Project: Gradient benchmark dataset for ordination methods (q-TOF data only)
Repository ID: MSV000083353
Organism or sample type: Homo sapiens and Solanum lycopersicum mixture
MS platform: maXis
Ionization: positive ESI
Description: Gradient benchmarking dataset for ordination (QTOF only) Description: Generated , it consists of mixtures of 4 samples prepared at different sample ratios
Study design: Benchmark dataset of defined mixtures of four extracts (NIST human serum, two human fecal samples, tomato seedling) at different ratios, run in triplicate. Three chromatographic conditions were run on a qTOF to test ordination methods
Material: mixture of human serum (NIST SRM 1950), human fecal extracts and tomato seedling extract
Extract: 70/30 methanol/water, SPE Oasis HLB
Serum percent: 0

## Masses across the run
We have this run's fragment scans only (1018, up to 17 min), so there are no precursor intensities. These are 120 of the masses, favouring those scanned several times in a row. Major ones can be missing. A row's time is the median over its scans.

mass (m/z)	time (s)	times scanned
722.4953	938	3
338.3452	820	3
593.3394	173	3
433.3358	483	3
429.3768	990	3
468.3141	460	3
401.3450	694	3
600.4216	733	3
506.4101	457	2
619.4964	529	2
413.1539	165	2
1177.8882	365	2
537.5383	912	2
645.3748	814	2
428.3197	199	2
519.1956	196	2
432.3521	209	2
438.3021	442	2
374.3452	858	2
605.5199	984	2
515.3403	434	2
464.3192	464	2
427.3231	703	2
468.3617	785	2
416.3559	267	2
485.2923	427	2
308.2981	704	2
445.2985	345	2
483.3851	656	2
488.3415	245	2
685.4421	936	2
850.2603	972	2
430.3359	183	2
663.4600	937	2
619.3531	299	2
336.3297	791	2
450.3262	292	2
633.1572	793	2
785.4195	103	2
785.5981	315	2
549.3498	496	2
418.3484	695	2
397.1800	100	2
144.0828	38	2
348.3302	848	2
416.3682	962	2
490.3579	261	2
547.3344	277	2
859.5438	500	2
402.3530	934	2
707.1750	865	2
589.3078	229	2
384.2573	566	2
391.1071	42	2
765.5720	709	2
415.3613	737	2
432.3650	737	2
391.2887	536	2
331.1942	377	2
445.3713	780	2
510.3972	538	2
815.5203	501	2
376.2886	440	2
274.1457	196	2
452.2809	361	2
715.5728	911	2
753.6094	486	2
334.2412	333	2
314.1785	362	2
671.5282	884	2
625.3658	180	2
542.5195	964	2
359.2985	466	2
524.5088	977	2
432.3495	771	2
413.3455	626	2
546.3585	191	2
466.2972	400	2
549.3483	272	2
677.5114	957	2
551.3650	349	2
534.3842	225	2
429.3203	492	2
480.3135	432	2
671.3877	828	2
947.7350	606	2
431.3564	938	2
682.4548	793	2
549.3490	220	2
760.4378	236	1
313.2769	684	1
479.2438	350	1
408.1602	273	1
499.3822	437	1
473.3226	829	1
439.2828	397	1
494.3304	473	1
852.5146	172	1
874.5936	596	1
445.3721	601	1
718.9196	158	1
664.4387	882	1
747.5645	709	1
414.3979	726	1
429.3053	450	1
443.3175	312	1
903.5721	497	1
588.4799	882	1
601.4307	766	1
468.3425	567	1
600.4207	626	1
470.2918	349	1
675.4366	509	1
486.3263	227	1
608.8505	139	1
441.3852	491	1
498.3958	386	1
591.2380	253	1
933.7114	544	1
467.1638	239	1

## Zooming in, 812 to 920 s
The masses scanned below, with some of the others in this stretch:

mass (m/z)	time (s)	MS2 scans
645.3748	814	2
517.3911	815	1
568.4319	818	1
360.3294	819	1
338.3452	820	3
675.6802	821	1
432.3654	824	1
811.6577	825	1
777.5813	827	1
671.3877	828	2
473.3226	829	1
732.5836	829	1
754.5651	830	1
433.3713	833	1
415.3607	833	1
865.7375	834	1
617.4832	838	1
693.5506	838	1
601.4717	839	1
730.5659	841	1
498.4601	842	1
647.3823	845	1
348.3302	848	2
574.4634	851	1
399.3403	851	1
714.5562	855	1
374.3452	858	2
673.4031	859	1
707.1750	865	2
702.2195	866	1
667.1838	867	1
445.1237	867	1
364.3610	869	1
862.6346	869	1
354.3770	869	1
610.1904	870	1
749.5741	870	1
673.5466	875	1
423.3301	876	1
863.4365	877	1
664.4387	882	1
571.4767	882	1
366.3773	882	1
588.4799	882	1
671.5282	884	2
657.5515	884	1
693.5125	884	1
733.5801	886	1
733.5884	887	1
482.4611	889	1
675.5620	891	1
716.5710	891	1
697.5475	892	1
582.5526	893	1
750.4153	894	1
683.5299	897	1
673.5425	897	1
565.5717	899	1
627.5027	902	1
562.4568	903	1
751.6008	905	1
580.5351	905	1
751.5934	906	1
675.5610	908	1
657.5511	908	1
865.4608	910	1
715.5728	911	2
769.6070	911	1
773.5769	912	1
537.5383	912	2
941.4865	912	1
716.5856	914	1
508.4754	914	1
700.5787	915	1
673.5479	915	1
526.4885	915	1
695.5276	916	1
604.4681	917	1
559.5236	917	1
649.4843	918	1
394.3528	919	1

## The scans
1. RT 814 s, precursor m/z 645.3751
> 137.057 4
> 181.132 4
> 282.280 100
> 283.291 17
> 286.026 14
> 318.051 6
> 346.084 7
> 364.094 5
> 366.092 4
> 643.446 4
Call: C36H54ClN2O6+; most likely C36H53ClN2O6 as [M+H]+. No structure assigned. This scan alone may not settle the call. Estimated probability 0.75.
Peaks:
  364.094: C18H19ClNO5+
  346.084: C18H17ClNO4+
  286.026: C15H9ClNO3+
  282.280: C18H36NO+
Ranked candidates for C36H53ClN2O6 [M+H]+:
  CCCCCCCCCCCCCCCC(=O)NCCOCc1nc(C)c(C(=O)OC)c(-c2ccccc2Cl)c1C(=O)OCC (in silico): 0.17
  none of these: 0.83

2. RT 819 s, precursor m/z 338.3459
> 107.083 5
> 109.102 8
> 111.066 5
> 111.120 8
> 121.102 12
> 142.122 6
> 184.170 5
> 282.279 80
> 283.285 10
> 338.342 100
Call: Ion formula C22H44NO+; adduct and structure open. This scan alone may not settle the call. Estimated probability 0.95.
Peaks:
  338.342: C22H44NO+ (precursor)
  282.279: C18H36NO+ loss of C4H8
  184.170: C11H22NO+ loss of C11H22
  142.122: C8H16NO+ loss of C14H28
  121.102: C9H13+
  109.102: C8H13+

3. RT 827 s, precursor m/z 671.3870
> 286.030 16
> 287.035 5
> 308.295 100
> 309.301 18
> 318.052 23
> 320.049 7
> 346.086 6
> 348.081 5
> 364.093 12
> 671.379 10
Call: Best ion formula, uncertain: C38H56ClN2O6+. Estimated probability 0.57.
Peaks:
  671.379: C38H56ClN2O6+ (precursor)
  364.093: C21H16O6+•
  318.052: C16H13ClNO4+
  308.295: C20H38NO+
Ranked candidates for C38H55ClN2O6 [M+H]+:
  CCCCCCCCC=CCCCCCCCC(=O)NCCOCc1nc(C)c(C(=O)OC)c(-c2ccccc2Cl)c1C(=O)OCC (in silico): 0.21
  none of these: 0.79

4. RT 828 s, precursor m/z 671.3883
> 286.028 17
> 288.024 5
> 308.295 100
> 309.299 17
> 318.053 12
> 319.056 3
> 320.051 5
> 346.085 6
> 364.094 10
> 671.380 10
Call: Best ion formula, uncertain: C38H56ClN2O6+. Estimated probability 0.57.
Peaks:
  671.380: C38H56ClN2O6+ (precursor)
  364.094: C18H19ClNO5+
  346.085: C18H17ClNO4+
  318.053: C16H13ClNO4+
  308.295: C20H38NO+
  286.028: C15H9ClNO3+
Ranked candidates for C38H55ClN2O6 [M+H]+:
  CCCCCCCCC=CCCCCCCCC(=O)NCCOCc1nc(C)c(C(=O)OC)c(-c2ccccc2Cl)c1C(=O)OCC (in silico): 0.21
  none of these: 0.79

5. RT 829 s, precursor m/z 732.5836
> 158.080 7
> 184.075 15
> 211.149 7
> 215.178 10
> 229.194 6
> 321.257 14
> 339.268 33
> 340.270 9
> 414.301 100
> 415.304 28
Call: C44H78NO7+; most likely C44H77NO7 as [M+H]+. No structure assigned. Estimated probability 0.86.
Peaks:
  414.301: C26H40NO3+
  339.268: C24H35O+
  321.257: C24H33+
  211.149: C16H19+
Ranked candidates for C44H77NO7 [M+H]+:
  CCCCCCC(O)CCCCCCCCCCC(=O)OC1CCC2(C)C(CCC3C2CC(O)C2(C)C(C(C)CCC(=O)NCC(=O)O)CCC32)C1 (in silico): 0.16
  none of these: 0.84

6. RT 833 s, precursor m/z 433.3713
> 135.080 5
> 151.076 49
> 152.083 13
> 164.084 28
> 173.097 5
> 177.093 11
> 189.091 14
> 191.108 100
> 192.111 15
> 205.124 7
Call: Best ion formula, uncertain: C28H49O3+. Estimated probability 0.62. Likely class: Prenol lipids.
Peaks:
  205.124: C13H17O2+
  191.108: C12H15O2+
  189.091: C12H13O2+
  173.097: C12H13O+
  164.084: C10H12O2+•
  152.083: C9H12O2+•
  151.076: C9H11O2+
  135.080: C9H11O+
Ranked candidates for C28H48O3 [M+H]+:
  13'-Hydroxy-gamma-tocopherol, Cc1c(O)cc2c(c1C)OC(C)(CCCC(C)CCCC(C)CCCC(C)CO)CC2: 0.10
  Cc1c(O)cc2c(c1C)OC(C)(CCCC(C)CCCC(C)CCCC(C)C)C(O)C2 (in silico): 0.03
  Cc1cc(O)c(C)c2c1OC(C)(CCCC(C)CCCC(C)CCCC(C)CO)CC2 (in silico): 0.03
  none of these: 0.84

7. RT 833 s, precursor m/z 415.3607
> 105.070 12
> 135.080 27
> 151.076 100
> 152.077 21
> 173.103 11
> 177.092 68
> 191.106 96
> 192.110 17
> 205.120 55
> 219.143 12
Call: Best ion formula, uncertain: C28H47O2+. Estimated probability 0.86. Likely class: Prenol lipids. This scan alone may not settle the call.
Peaks:
  191.106: C12H15O2+
  177.092: C11H13O2+
  151.076: C9H11O2+
  135.080: C9H11O+
  105.070: C8H9+
Ranked candidates for C28H46O2 [M+H]+:
  CC(C)=CCCC(C)CCCC(C)CCCC1(C)CCc2cc(O)c(C)c(C)c2O1: 0.23
  CC(C)=CCCC(C)CCCC(C)CCCC1(C)CCc2c(C)c(O)cc(C)c2O1: 0.11
  none of these: 0.66

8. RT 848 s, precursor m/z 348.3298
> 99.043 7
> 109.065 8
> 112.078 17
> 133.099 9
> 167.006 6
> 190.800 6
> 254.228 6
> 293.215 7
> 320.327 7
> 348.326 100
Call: Best ion formula, uncertain: C23H42NO+.

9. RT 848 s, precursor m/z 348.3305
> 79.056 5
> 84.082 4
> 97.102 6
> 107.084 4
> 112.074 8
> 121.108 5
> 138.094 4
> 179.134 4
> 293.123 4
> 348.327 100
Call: Best ion formula, uncertain: C23H42NO+. This scan alone may not settle the call.

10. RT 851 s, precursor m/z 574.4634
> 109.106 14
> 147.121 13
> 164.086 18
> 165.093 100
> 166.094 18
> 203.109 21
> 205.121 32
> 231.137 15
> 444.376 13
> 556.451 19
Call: Precursor loses H2O to 556.451. No confident formula. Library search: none.

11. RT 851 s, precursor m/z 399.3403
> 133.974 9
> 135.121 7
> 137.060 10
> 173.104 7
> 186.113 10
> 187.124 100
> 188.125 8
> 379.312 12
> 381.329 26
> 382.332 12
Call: Best ion formula, uncertain: C26H43N2O+. Estimated probability 0.77.
Peaks:
  381.329: C26H41N2+ loss of H2O
  187.124: C12H15N2+
Ranked candidates for C26H42N2O [M+H]+:
  1-(1-hydroxytetradecyl)-4-phenylpiperidine-4-carbonitrile, CCCCCCCCCCCCCC(O)N1CCC(C#N)(c2ccccc2)CC1: 0.19
  none of these: 0.81

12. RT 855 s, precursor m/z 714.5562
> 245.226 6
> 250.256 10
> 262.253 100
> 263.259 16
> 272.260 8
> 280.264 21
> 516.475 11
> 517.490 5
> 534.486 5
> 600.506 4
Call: C40H76NO9+; most likely C40H75NO9 as [M+H]+. No structure assigned. Estimated probability 0.97. Likely class: Sphingolipids.
Peaks:
  280.264: C18H34NO+
  272.260: C16H34NO2+
  262.253: C18H32N+
  245.226: C18H29+

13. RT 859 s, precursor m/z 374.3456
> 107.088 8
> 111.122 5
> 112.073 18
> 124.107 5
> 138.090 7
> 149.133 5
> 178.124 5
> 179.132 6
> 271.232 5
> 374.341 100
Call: Low-mass fragments fit 149.133 C11H17+. No confident formula. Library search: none.

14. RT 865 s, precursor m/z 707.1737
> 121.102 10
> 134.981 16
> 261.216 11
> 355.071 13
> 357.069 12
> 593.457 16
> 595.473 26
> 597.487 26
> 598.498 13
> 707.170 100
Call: Low-mass fragments fit 121.102 C9H13+. No confident formula. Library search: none.

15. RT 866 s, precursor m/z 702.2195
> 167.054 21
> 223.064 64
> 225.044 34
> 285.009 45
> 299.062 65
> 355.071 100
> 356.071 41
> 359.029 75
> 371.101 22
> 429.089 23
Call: Reads as siloxane background ion. Estimated probability 0.95.

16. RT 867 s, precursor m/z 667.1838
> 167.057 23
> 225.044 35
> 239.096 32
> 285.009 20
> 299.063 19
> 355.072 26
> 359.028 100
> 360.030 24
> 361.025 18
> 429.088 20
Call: Reads as siloxane background ion. Estimated probability 0.95.

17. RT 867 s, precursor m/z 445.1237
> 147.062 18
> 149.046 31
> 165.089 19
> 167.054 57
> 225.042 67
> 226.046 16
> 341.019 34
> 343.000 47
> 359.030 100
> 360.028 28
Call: Reads as siloxane background ion. Estimated probability 0.95.

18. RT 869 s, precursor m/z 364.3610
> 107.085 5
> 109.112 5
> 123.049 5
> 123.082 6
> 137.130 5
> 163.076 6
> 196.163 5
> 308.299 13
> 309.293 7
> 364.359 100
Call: Best ion formula, uncertain: C24H46NO+. This scan alone may not settle the call.

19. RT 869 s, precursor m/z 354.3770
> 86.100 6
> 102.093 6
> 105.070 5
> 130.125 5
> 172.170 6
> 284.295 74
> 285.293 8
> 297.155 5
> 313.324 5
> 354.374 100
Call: C23H48NO+; most likely C23H47NO as [M+H]+. No structure assigned. Estimated probability 0.86.
Peaks:
  354.374: C23H48NO+ (precursor)
  284.295: C18H38NO+ loss of C5H10
  172.170: C10H22NO+ loss of C13H26

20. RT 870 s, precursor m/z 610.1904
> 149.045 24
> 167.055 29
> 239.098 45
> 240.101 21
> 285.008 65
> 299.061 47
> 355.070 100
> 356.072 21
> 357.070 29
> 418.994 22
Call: Reads as siloxane background ion. This scan alone may not settle the call. Estimated probability 0.93.

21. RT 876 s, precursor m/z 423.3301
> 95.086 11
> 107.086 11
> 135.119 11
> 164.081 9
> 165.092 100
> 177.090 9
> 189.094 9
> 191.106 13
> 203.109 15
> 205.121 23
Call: Ion formula C29H43O2+; adduct and structure open. Estimated probability 0.90. Likely class: Prenol lipids. This scan alone may not settle the call.
Peaks:
  191.106: C12H15O2+
  165.092: C10H13O2+
  107.086: C8H11+
  95.086: C7H11+
Ranked candidates:
  Vatiquinone, CC(C)=CCCC(C)=CCCC(C)=CCCC(C)(O)CCC1=C(C)C(=O)C(C)=C(C)C1=O as [M+H-H2O]+: 0.22
  CC(C)=CCCC(C)=CC=CC(C)=CCCC1(C)CCc2c(C)c(O)c(C)c(C)c2O1 as [M+H]+: 0.10
  none of these: 0.68

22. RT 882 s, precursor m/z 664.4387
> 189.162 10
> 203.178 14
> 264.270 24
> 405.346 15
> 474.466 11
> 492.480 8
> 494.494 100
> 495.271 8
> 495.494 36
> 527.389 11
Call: No confident formula. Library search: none.

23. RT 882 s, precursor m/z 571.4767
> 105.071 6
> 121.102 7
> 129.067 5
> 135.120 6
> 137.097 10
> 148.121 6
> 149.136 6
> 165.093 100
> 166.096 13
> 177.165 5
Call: Low-mass fragments fit 137.097 C9H13O+, 121.102 C9H13+, 105.071 C8H9+. No confident formula. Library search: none.

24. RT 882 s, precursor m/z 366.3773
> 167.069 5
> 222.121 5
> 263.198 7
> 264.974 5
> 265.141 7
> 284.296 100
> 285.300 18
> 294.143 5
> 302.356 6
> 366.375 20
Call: C24H48NO+; most likely C24H47NO as [M+H]+. No structure assigned. This scan alone may not settle the call. Estimated probability 0.84.
Peaks:
  366.375: C24H48NO+ (precursor)
  284.296: C18H38NO+ loss of C6H10
Ranked candidates for C24H47NO [M+H]+:
  N-cyclohexyloctadecanamide, CCCCCCCCCCCCCCCCCC(=O)NC1CCCCC1: 0.23
  none of these: 0.77

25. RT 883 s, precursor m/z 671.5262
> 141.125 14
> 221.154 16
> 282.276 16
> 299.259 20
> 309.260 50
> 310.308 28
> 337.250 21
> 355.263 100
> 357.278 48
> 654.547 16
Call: No confident formula. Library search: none.

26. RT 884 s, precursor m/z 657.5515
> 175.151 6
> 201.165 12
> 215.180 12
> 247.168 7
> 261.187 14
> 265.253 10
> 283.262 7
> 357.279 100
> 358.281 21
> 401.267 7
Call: C42H73O5+; most likely C42H72O5 as [M+H]+. No structure assigned. Estimated probability 0.82. Likely class: Steroids and steroid derivatives.
Peaks:
  357.279: C24H37O2+
  265.253: C18H33O+
  261.187: C17H25O2+
  215.180: C16H23+
  201.165: C15H21+

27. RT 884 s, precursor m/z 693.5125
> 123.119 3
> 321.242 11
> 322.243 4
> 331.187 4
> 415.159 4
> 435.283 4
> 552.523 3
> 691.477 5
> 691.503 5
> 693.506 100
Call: Ion formula C42H70NaO6+; adduct and structure open. This ion alone may not settle the call.

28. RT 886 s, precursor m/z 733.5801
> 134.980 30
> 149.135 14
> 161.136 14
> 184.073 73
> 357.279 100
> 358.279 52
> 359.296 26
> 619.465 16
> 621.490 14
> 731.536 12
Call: No confident formula. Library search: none.

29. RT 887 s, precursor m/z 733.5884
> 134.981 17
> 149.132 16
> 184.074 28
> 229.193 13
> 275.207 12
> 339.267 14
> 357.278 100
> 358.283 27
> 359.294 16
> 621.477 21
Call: No confident formula. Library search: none.

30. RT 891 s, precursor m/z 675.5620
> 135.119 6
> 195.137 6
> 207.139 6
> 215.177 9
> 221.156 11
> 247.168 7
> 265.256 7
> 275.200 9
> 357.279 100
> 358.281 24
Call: Best ion formula, uncertain: C42H75O6+. This scan alone may not settle the call. Estimated probability 0.78.
Peaks:
  357.279: C24H37O2+
  275.200: C18H27O2+
  207.139: C13H19O2+
  195.137: C12H19O2+

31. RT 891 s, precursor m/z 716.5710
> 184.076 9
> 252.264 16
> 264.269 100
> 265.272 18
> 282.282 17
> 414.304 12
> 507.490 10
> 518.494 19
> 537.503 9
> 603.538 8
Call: A weak lead: HexCer 34:1;O3, C40H77NO9, [M+H]+. Estimated probability 0.58.
Peaks:
  603.538: C39H71O4+
  537.503: C38H65O+
  518.494: C34H64NO2+ loss of C6H14O7
  264.269: C18H34N+
  184.076: C12H10NO+

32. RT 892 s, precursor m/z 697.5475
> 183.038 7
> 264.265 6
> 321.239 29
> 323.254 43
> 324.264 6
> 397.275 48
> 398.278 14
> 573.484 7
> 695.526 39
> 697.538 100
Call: Best ion formula, uncertain: C42H74NaO6+. This scan alone may not settle the call.

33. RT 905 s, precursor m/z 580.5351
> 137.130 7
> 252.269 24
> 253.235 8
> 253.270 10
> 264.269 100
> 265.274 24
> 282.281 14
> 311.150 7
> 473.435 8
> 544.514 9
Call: C36H70NO4+; most likely C36H69NO4 as [M+H]+. No structure assigned. Estimated probability 0.80.
Peaks:
  264.269: C18H34N+
  252.269: C17H34N+

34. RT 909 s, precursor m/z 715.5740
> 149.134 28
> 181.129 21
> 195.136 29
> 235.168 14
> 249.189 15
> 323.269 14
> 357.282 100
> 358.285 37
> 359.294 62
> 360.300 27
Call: No confident formula. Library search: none.

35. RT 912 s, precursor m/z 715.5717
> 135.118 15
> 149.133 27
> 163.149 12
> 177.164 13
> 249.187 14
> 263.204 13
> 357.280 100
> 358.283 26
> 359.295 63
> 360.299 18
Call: Low-mass fragments fit 163.149 C12H19+, 149.133 C11H17+. No confident formula. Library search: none.

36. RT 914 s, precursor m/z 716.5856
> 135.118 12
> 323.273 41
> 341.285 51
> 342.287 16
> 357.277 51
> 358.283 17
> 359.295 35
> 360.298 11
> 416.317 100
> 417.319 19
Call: C44H78NO6+; most likely C44H77NO6 as [M+H]+. No structure assigned. This scan alone may not settle the call. Estimated probability 0.73.
Peaks:
  416.317: C26H42NO3+
  359.295: C24H39O2+
  341.285: C24H37O+
  323.273: C24H35+
  135.118: C10H15+
Ranked candidates for C44H77NO6 [M+H]+:
  CCCCCCC(O)CCCCCCCCCCC(=O)OC1CCC2(C)C(CCC3C2CCC2(C)C(C(C)CCC(=O)NCC(=O)O)CCC32)C1 (in silico): 0.12
  none of these: 0.88

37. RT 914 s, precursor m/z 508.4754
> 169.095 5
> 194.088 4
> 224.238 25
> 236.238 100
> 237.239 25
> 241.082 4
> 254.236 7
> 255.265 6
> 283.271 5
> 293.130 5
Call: A weak lead: Cer 32:2;O2, C32H61NO3, [M+H]+. Estimated probability 0.58.
Peaks:
  236.238: C16H30N+
  224.238: C15H30N+

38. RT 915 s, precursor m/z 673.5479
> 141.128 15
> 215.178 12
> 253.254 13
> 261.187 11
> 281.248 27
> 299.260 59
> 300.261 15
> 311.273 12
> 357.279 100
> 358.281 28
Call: Tentatively CCCCCCCCC=CCCCCCCCC(=O)OC1CCC2(C)C(C1)CC(O)C1C2CC(O)C2(C)C(C(C)CCC(=O)O)CCC12 or a related isomer (C42H72O6, [M+H]+). Estimated probability 0.59.
Peaks:
  357.279: C24H37O2+
  311.273: C23H35+
  299.260: C18H35O3+
  281.248: C18H33O2+
  261.187: C17H25O2+
  253.254: C17H33O+
  141.128: C9H17O+

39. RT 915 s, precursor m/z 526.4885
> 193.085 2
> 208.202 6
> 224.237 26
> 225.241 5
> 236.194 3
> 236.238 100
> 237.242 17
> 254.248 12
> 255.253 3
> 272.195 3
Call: Best ion formula, uncertain: C32H64NO4+. This scan alone may not settle the call. Estimated probability 0.79.
Peaks:
  254.248: C16H32NO+
  236.238: C16H30N+
  224.237: C15H30N+

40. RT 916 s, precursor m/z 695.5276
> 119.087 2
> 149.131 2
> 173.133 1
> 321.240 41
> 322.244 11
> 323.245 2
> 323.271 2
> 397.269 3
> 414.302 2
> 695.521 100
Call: Appears at about the same time as scan 38, and together they fit one molecule, C42H72O6, as [M+H]+ there and [M+Na]+ here. Tentatively CCCCCCCCC=CCCCCCCCC(=O)OC1CCC2(C)C(C1)CC(O)C1C2CC(O)C2(C)C(C(C)CCC(=O)O)CCC12 or a related isomer (C42H72O6, [M+Na]+). This ion alone may not settle the call. Estimated probability 0.55.
Peaks:
  695.521: C42H72NaO6+ (precursor)
  321.240: C18H34NaO3+

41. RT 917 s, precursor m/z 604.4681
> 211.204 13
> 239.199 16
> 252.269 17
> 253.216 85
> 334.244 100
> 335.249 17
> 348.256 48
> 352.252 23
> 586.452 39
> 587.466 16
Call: Ion formula C33H66NO6S+; adduct and structure open. This scan alone may not settle the call.

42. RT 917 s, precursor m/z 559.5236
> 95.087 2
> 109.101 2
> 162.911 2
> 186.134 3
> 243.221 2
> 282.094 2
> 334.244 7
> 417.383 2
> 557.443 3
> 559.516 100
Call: Ion formula C34H68N2NaO2+; adduct and structure open. This ion alone may not settle the call.

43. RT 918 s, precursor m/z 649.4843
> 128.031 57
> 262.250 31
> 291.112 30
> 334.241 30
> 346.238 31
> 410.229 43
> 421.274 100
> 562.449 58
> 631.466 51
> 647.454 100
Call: Best ion formula, uncertain: C40H66NaO5+. This ion alone may not settle the call.

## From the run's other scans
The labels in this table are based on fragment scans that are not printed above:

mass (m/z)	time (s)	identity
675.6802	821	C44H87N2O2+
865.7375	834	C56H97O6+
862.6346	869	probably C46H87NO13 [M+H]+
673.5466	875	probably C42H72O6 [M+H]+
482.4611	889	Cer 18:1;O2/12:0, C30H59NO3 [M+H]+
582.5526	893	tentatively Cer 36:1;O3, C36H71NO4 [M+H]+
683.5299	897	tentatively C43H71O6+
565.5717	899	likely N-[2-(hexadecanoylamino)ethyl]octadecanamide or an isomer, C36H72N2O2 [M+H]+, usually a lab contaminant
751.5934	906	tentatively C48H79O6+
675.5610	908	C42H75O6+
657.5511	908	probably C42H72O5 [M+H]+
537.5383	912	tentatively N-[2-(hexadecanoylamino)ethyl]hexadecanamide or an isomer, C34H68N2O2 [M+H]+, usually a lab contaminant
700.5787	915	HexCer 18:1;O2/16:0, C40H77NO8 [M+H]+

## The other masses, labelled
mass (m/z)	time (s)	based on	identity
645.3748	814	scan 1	probably C36H53ClN2O6 [M+H]+
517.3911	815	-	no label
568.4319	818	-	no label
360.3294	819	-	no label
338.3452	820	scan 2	probably C22H44NO+
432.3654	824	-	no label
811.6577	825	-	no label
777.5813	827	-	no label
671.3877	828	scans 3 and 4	tentatively C38H56ClN2O6+
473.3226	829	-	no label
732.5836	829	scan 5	probably C44H77NO7 [M+H]+
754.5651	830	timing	probably [M+Na]+ of the molecule that gives 732.5836 (C44H77NO7)
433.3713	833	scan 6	tentatively C28H49O3+
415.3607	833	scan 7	tentatively C28H47O2+
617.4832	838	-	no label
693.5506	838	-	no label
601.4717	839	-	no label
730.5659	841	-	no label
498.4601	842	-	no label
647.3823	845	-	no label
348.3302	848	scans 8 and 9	tentatively C23H42NO+
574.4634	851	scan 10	no label
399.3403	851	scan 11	tentatively C26H43N2O+
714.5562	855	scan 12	probably C40H75NO9 [M+H]+
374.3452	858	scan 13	no label
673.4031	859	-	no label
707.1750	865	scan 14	no label
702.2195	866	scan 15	probably a siloxane background ion
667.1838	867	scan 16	probably a siloxane background ion
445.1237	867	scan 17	probably a siloxane background ion
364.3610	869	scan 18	tentatively C24H46NO+
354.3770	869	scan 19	probably C23H47NO [M+H]+
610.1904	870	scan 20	probably a siloxane background ion
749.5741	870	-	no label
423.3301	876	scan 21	probably C29H43O2+
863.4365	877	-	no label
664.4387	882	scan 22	no label
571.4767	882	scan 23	no label
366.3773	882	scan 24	probably C24H47NO [M+H]+
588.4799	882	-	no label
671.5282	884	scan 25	no label
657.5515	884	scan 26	probably C42H72O5 [M+H]+
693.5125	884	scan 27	probably C42H70NaO6+
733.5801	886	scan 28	no label
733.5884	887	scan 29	no label
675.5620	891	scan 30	tentatively C42H75O6+
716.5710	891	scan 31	tentatively HexCer 34:1;O3, C40H77NO9 [M+H]+
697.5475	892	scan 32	tentatively C42H74NaO6+
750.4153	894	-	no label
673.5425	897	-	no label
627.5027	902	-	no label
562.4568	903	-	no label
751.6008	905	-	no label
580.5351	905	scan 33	probably C36H69NO4 [M+H]+
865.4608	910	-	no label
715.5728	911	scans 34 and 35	no label
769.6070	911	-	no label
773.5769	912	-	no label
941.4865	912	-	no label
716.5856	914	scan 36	probably C44H77NO6 [M+H]+
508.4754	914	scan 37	tentatively Cer 32:2;O2, C32H61NO3 [M+H]+
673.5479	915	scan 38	tentatively CCCCCCCCC=CCCCCCCCC(=O)OC1CCC2(C)C(C1)CC(O)C1C2CC(O)C2(C)C(C(C)CCC(=O)O)CCC12 or an isomer, C42H72O6 [M+H]+
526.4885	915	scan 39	tentatively C32H64NO4+
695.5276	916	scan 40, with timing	probably [M+Na]+ of the molecule that gives 673.5479 (C42H72O6)
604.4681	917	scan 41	probably C33H66NO6S+
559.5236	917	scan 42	probably C34H68N2NaO2+
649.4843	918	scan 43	tentatively C40H66NaO5+
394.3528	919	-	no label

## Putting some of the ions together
- At 829 s, 2 masses probably come from one molecule, C44H77NO7: 732.5836 [M+H]+ and 754.5651 [M+Na]+.
- At 915 s, 2 masses probably come from one molecule, tentatively CCCCCCCCC=CCCCCCCCC(=O)OC1CCC2(C)C(C1)CC(O)C1C2CC(O)C2(C)C(C(C)CCC(=O)O)CCC12 or an isomer (C42H72O6): 673.5479 [M+H]+ and 695.5276 [M+Na]+.